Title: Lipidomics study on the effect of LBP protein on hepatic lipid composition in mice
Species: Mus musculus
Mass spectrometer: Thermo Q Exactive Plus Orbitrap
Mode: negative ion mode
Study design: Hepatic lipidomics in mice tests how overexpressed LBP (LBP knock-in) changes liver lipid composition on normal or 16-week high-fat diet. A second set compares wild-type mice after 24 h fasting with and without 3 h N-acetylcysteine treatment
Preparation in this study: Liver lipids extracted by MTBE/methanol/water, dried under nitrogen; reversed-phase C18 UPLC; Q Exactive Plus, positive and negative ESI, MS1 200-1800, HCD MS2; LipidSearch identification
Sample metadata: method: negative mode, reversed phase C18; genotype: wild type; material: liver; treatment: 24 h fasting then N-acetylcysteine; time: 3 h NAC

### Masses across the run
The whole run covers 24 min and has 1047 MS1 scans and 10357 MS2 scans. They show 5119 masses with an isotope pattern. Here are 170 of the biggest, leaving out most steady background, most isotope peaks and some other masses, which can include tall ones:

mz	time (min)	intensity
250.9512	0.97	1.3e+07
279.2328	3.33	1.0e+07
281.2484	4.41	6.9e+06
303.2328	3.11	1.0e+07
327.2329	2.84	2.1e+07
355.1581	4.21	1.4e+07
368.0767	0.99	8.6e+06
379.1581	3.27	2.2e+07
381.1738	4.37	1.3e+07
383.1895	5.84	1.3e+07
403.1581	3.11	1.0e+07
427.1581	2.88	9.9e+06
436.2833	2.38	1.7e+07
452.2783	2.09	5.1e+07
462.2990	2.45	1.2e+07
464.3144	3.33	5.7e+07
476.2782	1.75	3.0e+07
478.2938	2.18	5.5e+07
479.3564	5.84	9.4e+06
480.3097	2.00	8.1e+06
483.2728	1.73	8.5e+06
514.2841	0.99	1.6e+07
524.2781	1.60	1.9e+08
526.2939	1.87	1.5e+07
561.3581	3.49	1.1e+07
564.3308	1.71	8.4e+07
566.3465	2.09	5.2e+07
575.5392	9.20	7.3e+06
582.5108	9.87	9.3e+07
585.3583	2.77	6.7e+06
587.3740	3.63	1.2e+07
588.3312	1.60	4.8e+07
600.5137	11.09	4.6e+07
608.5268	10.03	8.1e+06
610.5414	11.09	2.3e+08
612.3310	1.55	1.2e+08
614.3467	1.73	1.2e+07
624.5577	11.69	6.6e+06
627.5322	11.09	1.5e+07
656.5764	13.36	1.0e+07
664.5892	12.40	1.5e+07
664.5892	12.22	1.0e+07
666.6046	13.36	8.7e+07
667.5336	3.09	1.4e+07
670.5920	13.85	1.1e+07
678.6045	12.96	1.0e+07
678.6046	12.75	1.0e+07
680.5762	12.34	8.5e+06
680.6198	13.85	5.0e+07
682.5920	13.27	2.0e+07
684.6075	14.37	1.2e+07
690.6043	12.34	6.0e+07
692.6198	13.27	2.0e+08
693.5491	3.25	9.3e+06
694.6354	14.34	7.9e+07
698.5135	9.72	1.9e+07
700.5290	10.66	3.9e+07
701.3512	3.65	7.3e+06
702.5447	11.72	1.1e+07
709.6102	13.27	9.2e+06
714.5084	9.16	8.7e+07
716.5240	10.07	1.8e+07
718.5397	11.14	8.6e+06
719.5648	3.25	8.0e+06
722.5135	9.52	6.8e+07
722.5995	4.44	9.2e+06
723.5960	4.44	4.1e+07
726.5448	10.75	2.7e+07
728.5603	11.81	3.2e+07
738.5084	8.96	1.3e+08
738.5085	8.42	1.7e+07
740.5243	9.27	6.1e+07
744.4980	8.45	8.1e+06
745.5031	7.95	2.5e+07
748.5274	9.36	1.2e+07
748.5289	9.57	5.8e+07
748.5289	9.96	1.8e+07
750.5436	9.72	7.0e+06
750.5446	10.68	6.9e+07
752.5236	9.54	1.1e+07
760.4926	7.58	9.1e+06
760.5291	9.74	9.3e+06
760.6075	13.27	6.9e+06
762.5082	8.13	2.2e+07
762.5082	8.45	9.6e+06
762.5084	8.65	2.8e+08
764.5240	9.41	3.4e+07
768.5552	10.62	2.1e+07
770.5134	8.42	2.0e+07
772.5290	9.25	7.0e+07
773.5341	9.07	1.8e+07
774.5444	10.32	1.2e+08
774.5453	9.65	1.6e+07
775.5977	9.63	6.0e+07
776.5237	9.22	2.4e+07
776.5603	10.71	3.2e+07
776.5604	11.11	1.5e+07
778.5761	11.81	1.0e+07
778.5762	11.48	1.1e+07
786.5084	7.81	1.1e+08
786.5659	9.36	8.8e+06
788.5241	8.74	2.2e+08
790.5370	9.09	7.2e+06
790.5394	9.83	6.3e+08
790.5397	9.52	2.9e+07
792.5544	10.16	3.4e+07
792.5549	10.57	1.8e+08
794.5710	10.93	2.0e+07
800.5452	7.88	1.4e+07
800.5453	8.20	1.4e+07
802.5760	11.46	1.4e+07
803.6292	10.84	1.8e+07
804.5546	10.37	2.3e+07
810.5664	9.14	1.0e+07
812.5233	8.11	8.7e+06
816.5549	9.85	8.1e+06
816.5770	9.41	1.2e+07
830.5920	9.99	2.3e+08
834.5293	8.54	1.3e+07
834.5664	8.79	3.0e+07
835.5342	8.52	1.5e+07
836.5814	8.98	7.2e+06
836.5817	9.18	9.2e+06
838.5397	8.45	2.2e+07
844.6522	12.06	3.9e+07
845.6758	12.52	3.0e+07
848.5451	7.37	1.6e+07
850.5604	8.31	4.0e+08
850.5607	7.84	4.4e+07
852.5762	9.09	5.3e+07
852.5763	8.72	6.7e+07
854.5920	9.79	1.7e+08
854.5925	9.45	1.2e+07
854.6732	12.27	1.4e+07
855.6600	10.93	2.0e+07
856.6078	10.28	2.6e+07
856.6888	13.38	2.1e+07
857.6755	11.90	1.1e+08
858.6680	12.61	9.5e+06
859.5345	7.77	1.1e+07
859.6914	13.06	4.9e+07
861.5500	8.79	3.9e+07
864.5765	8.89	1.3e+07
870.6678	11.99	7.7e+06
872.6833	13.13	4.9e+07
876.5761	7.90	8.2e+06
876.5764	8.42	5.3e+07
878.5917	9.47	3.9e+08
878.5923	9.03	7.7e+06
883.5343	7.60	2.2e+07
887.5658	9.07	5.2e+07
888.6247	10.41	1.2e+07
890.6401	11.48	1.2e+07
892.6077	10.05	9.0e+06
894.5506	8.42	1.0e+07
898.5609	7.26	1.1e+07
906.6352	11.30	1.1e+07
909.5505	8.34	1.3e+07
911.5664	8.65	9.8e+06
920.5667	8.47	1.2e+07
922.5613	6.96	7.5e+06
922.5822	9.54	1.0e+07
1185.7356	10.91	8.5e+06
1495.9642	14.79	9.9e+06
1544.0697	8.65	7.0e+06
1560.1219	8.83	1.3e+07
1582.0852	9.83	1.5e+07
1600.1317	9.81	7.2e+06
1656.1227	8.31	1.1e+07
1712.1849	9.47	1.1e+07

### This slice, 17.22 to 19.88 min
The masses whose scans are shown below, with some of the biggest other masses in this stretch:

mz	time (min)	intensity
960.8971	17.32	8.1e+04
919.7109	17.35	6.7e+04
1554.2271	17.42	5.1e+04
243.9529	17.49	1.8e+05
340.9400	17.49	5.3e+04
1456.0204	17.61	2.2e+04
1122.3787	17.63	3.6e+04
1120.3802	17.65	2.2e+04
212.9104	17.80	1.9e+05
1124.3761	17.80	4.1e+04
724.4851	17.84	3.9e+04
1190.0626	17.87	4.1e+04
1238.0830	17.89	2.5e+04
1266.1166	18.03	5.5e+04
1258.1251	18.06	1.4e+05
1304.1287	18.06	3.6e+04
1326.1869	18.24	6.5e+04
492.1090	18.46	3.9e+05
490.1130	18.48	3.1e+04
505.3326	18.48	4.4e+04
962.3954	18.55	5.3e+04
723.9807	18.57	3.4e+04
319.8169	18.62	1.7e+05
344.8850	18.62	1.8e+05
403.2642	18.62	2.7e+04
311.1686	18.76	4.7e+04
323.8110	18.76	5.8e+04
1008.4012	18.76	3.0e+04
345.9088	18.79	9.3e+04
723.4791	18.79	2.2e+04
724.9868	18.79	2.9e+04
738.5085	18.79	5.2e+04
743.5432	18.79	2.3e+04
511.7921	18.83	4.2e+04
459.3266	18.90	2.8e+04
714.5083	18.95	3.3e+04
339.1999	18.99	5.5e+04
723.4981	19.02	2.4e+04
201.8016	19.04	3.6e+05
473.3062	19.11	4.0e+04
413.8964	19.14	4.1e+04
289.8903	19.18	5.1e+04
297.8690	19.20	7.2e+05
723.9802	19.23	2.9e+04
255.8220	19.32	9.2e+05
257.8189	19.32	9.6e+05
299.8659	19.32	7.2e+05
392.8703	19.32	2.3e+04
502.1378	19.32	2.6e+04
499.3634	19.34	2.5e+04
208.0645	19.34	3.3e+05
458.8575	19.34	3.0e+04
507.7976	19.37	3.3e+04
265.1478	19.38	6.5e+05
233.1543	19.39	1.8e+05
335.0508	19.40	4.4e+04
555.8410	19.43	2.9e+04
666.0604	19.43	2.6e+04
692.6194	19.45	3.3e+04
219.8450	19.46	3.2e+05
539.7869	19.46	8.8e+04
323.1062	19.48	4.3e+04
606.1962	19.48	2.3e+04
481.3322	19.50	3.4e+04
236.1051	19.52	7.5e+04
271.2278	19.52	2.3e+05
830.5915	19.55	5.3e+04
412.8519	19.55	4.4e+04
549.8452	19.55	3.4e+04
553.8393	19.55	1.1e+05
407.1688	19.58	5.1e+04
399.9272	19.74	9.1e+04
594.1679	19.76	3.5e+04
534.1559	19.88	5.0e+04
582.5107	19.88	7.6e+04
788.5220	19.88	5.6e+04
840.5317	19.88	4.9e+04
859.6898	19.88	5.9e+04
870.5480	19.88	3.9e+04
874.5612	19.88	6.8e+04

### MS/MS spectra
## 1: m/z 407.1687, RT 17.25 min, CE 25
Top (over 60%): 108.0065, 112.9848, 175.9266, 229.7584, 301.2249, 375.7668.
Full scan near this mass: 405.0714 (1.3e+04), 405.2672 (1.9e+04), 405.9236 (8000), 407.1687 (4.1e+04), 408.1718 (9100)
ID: Composition C19H26F3O6-; not identified further. This ion alone may not settle the call. Much of the strong signal is not assigned to this ion.

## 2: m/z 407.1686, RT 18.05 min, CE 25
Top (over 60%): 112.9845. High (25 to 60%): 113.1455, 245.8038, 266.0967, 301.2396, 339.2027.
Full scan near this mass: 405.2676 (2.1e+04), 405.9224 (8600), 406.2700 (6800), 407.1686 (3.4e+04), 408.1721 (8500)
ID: Composition C19H26F3O6-; not identified further. This ion alone may not settle the call.

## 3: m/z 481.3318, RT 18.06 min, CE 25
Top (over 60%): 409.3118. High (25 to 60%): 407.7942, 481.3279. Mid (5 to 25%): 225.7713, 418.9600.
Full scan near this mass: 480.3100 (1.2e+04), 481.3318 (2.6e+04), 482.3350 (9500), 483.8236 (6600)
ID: Ion formula probably C31H45O4-. This scan alone may not settle the call. Confidence 0.81.
Peaks:
- 481.3279: C31H45O4- (precursor)
- 409.3118: C28H41O2- (loss of C3H4O2)
Chance of each structure for C31H46O4 [M-H]-:
- Poricoic acid C, C=C(CCC(C(=O)O)C1CCC2(C)C3=CCC(C(=C)C)C(C)(CCC(=O)O)C3=CCC12C)C(C)C, p=0.25
- none of these, p=0.75

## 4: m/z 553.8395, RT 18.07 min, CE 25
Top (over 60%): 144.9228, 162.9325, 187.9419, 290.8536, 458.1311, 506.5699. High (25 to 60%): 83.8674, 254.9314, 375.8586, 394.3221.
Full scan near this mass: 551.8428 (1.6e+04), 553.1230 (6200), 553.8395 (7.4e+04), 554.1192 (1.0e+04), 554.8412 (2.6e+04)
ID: Reads as inorganic or metal-containing ion. Confidence 0.65.

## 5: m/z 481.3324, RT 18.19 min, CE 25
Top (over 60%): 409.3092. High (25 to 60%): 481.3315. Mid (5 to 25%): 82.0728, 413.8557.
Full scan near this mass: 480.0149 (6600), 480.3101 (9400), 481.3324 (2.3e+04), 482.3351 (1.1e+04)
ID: Ion formula probably C31H45O4-.

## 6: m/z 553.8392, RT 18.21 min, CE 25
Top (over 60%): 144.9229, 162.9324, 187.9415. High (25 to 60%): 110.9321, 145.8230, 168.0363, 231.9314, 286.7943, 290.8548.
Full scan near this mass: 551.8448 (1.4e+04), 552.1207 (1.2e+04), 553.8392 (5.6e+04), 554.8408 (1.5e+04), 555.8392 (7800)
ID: Reads as inorganic or metal-containing ion. Confidence 0.80.

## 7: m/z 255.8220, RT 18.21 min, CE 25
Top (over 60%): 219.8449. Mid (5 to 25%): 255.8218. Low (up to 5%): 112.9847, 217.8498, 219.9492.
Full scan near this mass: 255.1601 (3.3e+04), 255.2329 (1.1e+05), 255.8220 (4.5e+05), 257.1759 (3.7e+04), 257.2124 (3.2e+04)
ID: Reads as inorganic or metal-containing ion. This scan alone may not settle the call. Confidence 0.78.

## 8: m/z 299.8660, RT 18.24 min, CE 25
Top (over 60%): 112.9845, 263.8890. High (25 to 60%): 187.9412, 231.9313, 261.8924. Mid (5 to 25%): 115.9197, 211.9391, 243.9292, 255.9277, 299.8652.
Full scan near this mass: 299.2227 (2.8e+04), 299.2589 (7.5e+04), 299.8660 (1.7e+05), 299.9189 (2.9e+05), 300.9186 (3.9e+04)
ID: Reads as inorganic or metal-containing ion. Confidence 0.80. The spectrum may be mixed.

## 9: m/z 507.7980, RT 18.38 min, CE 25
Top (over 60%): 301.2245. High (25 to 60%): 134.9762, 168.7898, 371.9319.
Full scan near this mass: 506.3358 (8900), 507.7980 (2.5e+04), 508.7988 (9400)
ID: Reads as inorganic or metal-containing ion. Confidence 0.65.

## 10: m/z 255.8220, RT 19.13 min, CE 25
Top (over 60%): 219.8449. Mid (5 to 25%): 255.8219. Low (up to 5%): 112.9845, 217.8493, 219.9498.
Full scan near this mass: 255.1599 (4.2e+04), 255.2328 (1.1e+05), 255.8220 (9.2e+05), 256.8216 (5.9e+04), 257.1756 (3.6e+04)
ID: Reads as inorganic or metal-containing ion. This scan alone may not settle the call. Confidence 0.78.

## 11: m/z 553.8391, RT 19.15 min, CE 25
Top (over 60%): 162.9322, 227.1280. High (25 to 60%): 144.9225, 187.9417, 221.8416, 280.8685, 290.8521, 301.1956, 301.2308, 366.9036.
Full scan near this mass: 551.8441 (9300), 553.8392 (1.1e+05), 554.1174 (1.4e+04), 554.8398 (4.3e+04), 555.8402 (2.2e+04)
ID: Reads as inorganic or metal-containing ion. Confidence 0.65.

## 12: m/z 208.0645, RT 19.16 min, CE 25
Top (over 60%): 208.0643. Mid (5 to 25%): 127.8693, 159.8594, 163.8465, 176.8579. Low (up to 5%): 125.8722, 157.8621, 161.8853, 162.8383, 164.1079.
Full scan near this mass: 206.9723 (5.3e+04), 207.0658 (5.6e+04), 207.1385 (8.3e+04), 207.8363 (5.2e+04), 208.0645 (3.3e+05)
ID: Reads as inorganic or metal-containing ion. Confidence 0.80.

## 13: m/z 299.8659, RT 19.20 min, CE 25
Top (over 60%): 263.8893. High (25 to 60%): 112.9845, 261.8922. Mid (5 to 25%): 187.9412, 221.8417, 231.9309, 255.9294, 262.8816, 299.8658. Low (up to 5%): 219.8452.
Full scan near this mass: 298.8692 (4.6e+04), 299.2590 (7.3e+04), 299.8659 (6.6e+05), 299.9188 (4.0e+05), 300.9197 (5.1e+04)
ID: Reads as inorganic or metal-containing ion. Confidence 0.80.

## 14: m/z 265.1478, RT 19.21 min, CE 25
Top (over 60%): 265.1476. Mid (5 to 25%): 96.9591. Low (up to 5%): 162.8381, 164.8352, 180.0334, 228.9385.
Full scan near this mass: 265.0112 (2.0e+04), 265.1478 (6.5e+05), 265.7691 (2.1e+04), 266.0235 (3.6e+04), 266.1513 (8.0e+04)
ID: Likely Dodecyl sulfate, CCCCCCCCCCCCOS(=O)(=O)O or a close isomer (C12H26O4S, [M-H]-). This scan alone may not settle the call. Confidence 0.79.
Peaks:
- 265.1476: C12H25O4S- (precursor)
- 96.9591: HO4S-

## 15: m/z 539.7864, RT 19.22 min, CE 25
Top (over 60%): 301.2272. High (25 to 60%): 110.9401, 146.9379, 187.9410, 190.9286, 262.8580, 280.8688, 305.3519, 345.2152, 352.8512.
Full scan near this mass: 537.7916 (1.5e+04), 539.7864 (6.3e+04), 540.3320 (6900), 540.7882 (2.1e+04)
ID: Reads as inorganic or metal-containing ion. Confidence 0.65.

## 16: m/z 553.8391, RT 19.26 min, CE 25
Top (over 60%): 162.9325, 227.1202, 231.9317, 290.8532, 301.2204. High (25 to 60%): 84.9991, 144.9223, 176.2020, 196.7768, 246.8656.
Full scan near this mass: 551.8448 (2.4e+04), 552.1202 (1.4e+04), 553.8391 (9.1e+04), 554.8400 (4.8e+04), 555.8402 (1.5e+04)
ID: Reads as inorganic or metal-containing ion. Confidence 0.65.

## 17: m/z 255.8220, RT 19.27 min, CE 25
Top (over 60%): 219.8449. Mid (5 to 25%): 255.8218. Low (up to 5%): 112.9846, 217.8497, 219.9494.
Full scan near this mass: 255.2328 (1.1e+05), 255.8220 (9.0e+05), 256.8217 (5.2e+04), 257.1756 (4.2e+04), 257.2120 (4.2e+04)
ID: Reads as inorganic or metal-containing ion. This scan alone may not settle the call. Confidence 0.78.

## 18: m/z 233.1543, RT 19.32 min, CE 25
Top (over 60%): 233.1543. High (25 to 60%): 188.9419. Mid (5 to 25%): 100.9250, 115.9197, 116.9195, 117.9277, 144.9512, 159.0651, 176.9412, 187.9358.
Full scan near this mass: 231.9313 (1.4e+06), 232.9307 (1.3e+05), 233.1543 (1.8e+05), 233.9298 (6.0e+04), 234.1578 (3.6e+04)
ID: Reads as inorganic or metal-containing ion. Confidence 0.80. The spectrum may be mixed.

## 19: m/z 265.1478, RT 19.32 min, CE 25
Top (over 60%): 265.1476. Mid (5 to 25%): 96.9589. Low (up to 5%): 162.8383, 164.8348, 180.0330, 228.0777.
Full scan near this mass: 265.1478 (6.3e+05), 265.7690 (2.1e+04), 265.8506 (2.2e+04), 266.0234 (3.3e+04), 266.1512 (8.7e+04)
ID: Ion formula probably C12H25O4S-. This scan alone may not settle the call.

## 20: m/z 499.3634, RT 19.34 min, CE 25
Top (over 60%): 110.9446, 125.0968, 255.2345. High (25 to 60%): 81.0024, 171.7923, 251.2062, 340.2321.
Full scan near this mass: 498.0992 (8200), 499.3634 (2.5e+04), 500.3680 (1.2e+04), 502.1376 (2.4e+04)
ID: Composition C28H51O7-; not identified further. This scan alone may not settle the call. Much of the strong signal is not assigned to this ion.

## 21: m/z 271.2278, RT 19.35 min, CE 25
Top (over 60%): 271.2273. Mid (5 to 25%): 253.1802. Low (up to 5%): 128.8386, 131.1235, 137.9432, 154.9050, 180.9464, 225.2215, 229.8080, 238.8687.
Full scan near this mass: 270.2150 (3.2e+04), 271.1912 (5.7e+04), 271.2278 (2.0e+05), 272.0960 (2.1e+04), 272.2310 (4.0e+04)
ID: Ion formula probably C16H31O3-.

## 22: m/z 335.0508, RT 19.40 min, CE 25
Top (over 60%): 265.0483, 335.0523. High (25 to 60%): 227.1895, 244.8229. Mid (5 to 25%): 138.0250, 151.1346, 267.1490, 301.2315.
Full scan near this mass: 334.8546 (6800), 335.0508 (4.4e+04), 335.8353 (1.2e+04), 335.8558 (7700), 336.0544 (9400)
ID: [M-H]- of C15H10F6O2, probably Bisphenol AF, Oc1ccc(C(c2ccc(O)cc2)(C(F)(F)F)C(F)(F)F)cc1.

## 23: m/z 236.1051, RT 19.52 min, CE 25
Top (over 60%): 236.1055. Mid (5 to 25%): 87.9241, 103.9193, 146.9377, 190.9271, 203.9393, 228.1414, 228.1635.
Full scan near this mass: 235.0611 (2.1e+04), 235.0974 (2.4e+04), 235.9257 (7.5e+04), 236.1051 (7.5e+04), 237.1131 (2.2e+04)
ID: Reads as inorganic or metal-containing ion. Confidence 0.80. The spectrum may be mixed.

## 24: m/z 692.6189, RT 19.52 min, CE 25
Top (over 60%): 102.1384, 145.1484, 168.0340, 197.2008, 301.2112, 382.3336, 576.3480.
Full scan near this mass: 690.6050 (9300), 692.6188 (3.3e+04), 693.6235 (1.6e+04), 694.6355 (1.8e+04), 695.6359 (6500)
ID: Ion formula probably C43H82NO5-. This scan alone may not settle the call. Much of the strong signal is not assigned to this ion.

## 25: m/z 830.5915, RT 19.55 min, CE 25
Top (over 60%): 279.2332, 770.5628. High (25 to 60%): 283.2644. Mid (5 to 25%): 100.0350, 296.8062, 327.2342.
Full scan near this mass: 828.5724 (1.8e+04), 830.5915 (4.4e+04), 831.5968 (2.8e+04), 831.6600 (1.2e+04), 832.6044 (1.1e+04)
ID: Likely formula C44H84NO8P ([M+HCOO]-, ion C45H85NO10P-). Confidence 0.97. Likely class: Glycerophospholipids.
Peaks:
- 283.2644: C18H35O2-
- 279.2332: C18H31O2-

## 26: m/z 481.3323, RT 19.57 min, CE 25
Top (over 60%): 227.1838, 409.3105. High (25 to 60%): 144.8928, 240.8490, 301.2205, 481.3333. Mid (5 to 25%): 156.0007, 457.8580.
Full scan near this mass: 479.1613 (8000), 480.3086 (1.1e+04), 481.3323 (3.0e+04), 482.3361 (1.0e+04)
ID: Ion formula probably C31H45O4-. This scan alone may not settle the call. Much of the strong signal is not assigned to this ion.

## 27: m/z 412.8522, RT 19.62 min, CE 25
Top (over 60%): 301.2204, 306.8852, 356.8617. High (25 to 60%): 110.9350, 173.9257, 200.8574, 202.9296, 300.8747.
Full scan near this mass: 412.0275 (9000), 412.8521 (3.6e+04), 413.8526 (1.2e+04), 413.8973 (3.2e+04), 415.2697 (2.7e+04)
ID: Reads as inorganic or metal-containing ion. Confidence 0.80.

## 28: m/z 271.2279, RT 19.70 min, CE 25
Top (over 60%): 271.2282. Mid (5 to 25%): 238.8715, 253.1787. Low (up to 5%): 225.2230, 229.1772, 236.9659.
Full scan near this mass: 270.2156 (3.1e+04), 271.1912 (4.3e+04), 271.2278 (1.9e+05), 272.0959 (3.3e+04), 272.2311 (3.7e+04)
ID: Ion formula probably C16H31O3-.

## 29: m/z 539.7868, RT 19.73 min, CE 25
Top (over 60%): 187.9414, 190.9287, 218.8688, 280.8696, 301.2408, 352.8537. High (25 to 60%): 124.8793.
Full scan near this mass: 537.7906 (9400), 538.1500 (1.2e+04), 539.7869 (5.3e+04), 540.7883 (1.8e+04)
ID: Reads as inorganic or metal-containing ion. Confidence 0.65.

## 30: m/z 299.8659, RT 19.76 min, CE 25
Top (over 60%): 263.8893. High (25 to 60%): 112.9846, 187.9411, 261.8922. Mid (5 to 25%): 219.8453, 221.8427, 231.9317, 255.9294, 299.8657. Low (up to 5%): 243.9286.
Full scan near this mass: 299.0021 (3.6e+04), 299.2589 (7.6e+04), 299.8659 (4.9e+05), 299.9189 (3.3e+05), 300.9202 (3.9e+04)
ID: Reads as inorganic or metal-containing ion. Confidence 0.80.

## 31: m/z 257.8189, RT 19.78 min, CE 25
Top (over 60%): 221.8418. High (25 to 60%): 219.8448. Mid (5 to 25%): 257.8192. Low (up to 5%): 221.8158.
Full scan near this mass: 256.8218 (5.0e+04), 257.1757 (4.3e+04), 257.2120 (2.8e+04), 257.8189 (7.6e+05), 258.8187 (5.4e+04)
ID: Reads as inorganic or metal-containing ion. This scan alone may not settle the call. Confidence 0.78.

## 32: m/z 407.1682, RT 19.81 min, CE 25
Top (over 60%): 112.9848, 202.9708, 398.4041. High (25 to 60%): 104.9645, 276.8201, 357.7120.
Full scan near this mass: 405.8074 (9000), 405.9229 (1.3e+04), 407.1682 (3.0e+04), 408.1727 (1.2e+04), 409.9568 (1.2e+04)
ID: Ion formula probably C19H26F3O6-. This ion alone may not settle the call. Much of the strong signal is not assigned to this ion.

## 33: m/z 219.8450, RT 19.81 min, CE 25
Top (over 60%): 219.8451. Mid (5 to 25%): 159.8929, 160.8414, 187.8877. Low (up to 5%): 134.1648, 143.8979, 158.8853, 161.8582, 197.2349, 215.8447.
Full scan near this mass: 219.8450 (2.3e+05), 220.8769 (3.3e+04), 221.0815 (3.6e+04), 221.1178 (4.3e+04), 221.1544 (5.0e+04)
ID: Reads as inorganic or metal-containing ion. Confidence 0.80.

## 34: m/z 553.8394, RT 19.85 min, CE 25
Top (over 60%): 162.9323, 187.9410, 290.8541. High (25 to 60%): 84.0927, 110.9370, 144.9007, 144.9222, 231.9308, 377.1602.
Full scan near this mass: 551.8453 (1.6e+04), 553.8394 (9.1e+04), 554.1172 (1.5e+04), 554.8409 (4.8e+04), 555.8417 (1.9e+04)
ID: Reads as inorganic or metal-containing ion. Confidence 0.80.

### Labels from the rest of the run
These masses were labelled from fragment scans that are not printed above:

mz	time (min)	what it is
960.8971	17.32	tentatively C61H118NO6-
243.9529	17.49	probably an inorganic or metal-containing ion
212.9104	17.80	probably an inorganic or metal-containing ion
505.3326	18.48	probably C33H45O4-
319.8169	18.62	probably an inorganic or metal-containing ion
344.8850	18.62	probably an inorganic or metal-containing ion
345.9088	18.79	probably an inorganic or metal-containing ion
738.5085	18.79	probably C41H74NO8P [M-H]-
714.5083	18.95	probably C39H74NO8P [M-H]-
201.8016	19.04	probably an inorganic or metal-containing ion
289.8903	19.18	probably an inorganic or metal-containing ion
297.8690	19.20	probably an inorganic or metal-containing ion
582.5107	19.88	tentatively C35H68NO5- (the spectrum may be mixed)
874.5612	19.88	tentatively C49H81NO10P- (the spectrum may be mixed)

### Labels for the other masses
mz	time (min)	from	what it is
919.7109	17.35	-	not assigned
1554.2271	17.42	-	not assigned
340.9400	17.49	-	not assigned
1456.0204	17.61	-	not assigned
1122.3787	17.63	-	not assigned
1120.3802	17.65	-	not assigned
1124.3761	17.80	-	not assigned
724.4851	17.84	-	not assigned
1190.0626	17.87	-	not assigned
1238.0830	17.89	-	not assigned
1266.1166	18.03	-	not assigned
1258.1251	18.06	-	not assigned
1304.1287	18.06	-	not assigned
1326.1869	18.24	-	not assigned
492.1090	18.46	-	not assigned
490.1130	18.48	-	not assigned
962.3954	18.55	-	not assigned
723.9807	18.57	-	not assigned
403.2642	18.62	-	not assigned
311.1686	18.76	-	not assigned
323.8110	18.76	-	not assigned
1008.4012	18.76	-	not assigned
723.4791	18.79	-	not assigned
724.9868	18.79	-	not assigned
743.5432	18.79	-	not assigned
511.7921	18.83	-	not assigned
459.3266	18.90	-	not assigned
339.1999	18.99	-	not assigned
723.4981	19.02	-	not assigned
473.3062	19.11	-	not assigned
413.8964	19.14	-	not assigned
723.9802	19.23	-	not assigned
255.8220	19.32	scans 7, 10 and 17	probably an inorganic or metal-containing ion
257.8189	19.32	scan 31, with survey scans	probably an isotope peak of 255.8220
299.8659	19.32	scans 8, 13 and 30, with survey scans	probably an isotope peak of 297.8690
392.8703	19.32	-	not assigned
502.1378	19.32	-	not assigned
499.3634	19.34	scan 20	probably C28H51O7- (the spectrum may be mixed)
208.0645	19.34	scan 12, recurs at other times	probably an inorganic or metal-containing ion (perhaps background, or a peak's tail)
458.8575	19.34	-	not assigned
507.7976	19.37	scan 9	probably an inorganic or metal-containing ion
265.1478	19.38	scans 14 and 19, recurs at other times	likely Dodecyl sulfate or an isomer, C12H26O4S [M-H]-, usually a lab contaminant (perhaps background, or a peak's tail)
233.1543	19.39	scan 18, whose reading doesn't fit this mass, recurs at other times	not assigned (perhaps background, or a peak's tail)
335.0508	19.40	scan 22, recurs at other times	likely Bisphenol AF, C15H10F6O2 [M-H]-, usually a lab contaminant (perhaps background, or a peak's tail)
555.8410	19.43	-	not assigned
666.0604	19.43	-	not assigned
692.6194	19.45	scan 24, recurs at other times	tentatively C43H82NO5- (the spectrum may be mixed) (perhaps background, or a peak's tail)
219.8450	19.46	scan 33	probably an inorganic or metal-containing ion
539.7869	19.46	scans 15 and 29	probably an inorganic or metal-containing ion
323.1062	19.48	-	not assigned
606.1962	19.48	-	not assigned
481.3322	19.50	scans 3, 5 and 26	tentatively C31H45O4-
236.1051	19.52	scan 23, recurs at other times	probably an inorganic or metal-containing ion (perhaps background, or a peak's tail)
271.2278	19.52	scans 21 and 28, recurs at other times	tentatively C16H31O3- (perhaps background, or a peak's tail)
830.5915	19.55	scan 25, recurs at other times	probably C44H84NO8P [M+HCOO]- (perhaps background, or a peak's tail)
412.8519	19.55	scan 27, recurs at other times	probably an inorganic or metal-containing ion (perhaps background, or a peak's tail)
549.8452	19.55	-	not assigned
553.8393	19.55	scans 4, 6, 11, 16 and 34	probably an inorganic or metal-containing ion
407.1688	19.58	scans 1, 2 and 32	probably C19H26F3O6- (the spectrum may be mixed)
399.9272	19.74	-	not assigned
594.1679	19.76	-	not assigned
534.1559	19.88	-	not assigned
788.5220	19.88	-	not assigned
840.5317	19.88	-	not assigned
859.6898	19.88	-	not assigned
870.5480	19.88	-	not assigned